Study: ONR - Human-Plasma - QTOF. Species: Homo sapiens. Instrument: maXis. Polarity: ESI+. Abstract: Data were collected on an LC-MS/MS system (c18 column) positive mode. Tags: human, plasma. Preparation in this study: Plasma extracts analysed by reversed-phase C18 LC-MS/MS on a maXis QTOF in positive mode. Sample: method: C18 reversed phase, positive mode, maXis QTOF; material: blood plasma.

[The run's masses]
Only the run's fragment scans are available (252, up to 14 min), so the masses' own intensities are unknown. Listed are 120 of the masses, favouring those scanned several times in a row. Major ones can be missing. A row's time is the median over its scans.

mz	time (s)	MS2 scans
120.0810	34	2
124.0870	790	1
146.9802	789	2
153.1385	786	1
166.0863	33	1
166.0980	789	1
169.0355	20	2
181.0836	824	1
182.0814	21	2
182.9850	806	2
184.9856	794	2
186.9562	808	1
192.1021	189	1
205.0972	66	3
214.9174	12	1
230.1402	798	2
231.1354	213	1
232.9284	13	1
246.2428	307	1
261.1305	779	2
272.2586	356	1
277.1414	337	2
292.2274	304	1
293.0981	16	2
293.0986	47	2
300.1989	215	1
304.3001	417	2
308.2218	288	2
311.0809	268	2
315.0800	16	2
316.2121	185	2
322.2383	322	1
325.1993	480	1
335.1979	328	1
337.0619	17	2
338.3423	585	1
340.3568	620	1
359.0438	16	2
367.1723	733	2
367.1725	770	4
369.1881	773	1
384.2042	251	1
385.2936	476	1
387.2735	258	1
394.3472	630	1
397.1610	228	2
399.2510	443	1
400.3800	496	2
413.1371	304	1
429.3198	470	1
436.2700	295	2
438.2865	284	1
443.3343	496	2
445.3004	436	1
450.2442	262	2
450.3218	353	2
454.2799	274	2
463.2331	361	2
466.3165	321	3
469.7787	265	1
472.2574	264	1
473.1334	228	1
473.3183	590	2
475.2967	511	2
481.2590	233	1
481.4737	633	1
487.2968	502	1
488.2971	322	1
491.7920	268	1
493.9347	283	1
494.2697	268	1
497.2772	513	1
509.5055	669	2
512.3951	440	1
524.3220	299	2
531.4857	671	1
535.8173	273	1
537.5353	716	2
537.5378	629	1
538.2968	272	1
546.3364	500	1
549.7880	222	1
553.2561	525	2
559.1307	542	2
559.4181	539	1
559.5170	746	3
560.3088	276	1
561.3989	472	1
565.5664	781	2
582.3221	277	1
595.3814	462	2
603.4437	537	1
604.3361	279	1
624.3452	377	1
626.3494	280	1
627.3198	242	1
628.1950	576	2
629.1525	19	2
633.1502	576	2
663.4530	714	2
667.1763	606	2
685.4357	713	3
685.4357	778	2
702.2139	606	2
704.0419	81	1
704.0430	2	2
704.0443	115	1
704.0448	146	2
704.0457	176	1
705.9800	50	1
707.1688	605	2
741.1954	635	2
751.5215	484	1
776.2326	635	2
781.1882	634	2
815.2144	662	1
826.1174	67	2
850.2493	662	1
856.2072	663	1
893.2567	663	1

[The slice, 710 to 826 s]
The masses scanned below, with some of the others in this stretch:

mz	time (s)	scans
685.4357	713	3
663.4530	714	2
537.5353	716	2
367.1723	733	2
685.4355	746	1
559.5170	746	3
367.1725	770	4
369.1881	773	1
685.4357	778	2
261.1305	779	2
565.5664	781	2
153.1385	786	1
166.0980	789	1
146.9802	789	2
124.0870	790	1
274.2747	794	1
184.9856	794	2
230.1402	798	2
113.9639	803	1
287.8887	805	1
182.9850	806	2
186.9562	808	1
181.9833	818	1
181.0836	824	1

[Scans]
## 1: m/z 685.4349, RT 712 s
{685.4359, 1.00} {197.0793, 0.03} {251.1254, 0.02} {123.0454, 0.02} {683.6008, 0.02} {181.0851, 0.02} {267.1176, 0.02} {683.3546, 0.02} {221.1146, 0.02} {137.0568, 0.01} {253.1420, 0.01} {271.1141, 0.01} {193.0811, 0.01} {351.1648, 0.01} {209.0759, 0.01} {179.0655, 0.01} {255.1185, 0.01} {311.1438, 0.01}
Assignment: The ion is C42H63NaO4P+. Another ion of the same compound would help confirm this.

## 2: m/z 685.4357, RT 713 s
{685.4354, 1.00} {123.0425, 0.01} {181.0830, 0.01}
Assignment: The ion is C42H63NaO4P+. Another ion of the same compound would help confirm this.

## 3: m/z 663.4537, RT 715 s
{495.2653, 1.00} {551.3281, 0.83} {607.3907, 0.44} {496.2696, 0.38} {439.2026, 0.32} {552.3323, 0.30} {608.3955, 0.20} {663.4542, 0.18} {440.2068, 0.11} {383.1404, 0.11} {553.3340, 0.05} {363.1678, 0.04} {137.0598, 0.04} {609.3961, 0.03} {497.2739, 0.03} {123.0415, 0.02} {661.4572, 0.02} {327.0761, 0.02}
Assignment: Assigned ions: 607.3907 C38H56O4P+, 551.3281 C34H48O4P+, 495.2653 C30H40O4P+, 439.2026 C26H32O4P+, 383.1404 C22H24O4P+. [M+H]+ of Tris(2,4-di-tert-butylphenyl)phosphate (C42H63O4P); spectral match. CC(C)(C)c1ccc(OP(=O)(Oc2ccc(C(C)(C)C)cc2C(C)(C)C)Oc2ccc(C(C)(C)C)cc2C(C)(C)C)c(C(C)(C)C)c1

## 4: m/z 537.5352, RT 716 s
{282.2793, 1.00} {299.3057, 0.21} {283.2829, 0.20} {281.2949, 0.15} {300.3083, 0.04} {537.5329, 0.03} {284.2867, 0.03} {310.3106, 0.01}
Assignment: Tentatively N-[2-(hexadecanoylamino)ethyl]hexadecanamide, CCCCCCCCCCCCCCCC(=O)NCCNC(=O)CCCCCCCCCCCCCCC or a related isomer (C34H68N2O2, [M+H]+). (p = 0.68)

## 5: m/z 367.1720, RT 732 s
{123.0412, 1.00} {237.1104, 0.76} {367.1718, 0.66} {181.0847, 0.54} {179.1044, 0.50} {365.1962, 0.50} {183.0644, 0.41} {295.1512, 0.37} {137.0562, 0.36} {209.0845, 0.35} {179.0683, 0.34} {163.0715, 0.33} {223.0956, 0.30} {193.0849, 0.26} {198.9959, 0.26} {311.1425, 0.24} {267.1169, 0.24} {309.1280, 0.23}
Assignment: Tentative composition C17H28NaO7+. This spectrum alone may not be enough to confirm it.

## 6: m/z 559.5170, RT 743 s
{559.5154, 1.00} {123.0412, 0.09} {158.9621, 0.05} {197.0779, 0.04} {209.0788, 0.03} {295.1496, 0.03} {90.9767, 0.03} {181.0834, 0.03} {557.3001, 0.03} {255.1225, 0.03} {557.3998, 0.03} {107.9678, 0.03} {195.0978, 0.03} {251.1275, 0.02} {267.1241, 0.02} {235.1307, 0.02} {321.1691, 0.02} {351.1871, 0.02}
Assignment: Likely inorganic or metal-containing ion. This scan alone may not settle the call. (p = 0.76)

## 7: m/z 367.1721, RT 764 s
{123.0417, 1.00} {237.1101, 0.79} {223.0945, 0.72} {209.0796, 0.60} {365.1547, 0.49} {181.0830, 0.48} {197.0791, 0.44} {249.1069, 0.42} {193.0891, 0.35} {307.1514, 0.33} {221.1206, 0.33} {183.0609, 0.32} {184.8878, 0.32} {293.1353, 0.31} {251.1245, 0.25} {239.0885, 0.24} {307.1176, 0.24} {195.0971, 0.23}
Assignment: Likely formula C17H28O7 ([M+Na]+, ion C17H28NaO7+). This scan alone may not settle the call. (p = 0.76)

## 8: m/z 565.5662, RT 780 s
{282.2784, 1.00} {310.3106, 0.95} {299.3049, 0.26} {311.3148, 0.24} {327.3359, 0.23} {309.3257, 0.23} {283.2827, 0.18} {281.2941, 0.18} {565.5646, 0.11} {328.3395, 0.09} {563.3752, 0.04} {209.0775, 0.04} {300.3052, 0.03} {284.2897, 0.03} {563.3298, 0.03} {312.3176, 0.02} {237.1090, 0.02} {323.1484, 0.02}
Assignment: Assigned product ions: 310.3106 C20H40NO+, 309.3257 C20H41N2+, 299.3049 C18H39N2O+, 282.2784 C18H36NO+. Likely N-[2-(hexadecanoylamino)ethyl]octadecanamide, CCCCCCCCCCCCCCCCCC(=O)NCCNC(=O)CCCCCCCCCCCCCCC or a close isomer (C36H72N2O2, [M+H]+). (p = 0.72)

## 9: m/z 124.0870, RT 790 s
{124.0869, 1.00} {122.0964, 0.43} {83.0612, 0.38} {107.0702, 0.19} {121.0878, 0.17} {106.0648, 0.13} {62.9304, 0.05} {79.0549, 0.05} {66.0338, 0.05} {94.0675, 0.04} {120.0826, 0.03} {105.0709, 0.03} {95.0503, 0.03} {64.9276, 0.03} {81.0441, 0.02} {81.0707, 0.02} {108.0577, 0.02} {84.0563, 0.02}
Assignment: Peaks explained: 83.0612 C4H7N2+, 81.0441 C4H5N2+, 66.0338 C4H4N+. Tentative composition C6H10N3+.

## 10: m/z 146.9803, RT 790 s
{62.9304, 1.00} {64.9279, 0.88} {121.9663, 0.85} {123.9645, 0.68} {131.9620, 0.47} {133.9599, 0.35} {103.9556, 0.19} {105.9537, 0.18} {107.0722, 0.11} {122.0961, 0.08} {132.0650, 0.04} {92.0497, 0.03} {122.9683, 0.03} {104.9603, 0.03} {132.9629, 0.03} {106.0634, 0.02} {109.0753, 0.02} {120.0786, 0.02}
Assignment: Likely inorganic or metal-containing ion. (p = 0.80)

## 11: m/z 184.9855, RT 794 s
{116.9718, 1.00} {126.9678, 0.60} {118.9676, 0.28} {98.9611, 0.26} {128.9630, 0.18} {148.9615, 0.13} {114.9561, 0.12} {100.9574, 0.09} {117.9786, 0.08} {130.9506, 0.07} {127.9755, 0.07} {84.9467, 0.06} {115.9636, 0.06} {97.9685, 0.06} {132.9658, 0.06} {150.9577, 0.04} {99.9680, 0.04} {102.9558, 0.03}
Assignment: Likely inorganic or metal-containing ion. (p = 0.80)

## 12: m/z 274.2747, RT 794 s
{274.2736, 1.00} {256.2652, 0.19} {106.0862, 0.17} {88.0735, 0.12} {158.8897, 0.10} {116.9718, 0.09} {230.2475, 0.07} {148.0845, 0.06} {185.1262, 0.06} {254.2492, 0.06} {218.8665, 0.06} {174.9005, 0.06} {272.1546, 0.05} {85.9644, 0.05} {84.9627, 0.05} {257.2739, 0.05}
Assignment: The ion is C16H36NO2+. This scan alone may not settle the call.

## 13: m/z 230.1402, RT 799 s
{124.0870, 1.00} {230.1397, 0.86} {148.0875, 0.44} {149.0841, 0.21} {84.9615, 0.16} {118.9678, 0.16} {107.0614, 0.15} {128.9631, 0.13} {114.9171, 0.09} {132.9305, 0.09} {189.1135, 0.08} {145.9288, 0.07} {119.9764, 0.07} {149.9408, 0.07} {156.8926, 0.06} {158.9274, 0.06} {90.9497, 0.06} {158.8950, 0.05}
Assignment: Tentative composition C12H16N5+. This scan alone may not settle the call. (p = 0.88)

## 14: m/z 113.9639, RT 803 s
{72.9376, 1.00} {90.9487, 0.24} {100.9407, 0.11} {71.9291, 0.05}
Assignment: Probably not a sample metabolite as such: iron adduct ion, FeC2H4NO+. (p = 0.97)

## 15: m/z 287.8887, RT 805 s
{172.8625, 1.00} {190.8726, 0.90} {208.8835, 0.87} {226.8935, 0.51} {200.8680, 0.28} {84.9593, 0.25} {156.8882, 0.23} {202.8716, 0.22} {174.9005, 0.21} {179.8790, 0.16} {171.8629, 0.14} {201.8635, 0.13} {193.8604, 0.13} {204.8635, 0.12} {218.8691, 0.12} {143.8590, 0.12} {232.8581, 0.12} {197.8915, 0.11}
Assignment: Likely inorganic or metal-containing ion. (p = 0.80)

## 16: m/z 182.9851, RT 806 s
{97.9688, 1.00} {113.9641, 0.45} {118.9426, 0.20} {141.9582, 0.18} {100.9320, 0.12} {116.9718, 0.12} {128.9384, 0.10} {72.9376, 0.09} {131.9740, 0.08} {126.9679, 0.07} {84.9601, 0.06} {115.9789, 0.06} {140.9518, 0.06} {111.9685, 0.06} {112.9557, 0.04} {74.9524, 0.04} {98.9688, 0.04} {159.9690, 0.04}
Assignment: Likely inorganic or metal-containing ion. (p = 0.80)

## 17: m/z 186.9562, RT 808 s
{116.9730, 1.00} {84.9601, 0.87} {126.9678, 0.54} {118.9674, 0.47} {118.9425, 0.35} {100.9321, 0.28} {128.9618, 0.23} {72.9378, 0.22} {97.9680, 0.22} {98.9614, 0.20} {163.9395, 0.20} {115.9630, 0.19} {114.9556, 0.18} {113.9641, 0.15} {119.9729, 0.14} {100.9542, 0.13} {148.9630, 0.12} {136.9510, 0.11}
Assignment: Likely inorganic or metal-containing ion. (p = 0.80)

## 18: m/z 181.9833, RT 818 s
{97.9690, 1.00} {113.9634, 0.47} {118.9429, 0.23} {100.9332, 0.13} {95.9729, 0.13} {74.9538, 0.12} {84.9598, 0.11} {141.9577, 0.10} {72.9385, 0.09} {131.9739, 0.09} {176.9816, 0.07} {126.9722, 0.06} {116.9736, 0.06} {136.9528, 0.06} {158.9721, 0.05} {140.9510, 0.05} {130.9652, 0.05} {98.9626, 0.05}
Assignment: Likely inorganic or metal-containing ion. (p = 0.80)

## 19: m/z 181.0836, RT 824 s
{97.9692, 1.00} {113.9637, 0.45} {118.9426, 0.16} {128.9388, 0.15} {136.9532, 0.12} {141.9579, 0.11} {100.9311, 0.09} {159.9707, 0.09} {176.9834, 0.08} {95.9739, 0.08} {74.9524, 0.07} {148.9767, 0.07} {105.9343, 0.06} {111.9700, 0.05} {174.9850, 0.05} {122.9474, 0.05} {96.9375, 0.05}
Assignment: Likely inorganic or metal-containing ion. (p = 0.80)

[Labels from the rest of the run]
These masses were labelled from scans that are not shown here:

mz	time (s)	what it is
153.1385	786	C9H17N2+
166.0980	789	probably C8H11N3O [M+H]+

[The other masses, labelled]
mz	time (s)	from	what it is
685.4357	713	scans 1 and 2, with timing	probably [M+Na]+ of the molecule that gives 663.4530 (putatively Tris(2,4-di-tert-butylphenyl)phosphate), usually a lab contaminant
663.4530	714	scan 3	putatively Tris(2,4-di-tert-butylphenyl)phosphate, C42H63O4P [M+H]+, usually a lab contaminant
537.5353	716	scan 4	tentatively N-[2-(hexadecanoylamino)ethyl]hexadecanamide or an isomer, C34H68N2O2 [M+H]+, usually a lab contaminant
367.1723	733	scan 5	tentatively C17H28NaO7+
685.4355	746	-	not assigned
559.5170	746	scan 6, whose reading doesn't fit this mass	not assigned
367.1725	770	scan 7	probably C17H28O7 [M+Na]+
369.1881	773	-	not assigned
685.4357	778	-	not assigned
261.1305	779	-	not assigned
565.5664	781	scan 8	likely N-[2-(hexadecanoylamino)ethyl]octadecanamide or an isomer, C36H72N2O2 [M+H]+, usually a lab contaminant
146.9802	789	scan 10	probably an inorganic or metal-containing ion
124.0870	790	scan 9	tentatively C6H10N3+
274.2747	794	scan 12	probably C16H36NO2+
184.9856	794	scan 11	probably an inorganic or metal-containing ion
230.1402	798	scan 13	tentatively C12H16N5+
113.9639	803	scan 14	probably an iron adduct ion
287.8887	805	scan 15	probably an inorganic or metal-containing ion
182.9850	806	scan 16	probably an inorganic or metal-containing ion
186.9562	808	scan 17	probably an inorganic or metal-containing ion
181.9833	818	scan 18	probably an inorganic or metal-containing ion
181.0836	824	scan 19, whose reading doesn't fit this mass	not assigned

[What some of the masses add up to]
- At 714 s, 2 masses probably come from one molecule, putatively Tris(2,4-di-tert-butylphenyl)phosphate (C42H63O4P), usually a lab contaminant: 663.4530 [M+H]+ and 685.4357 [M+Na]+.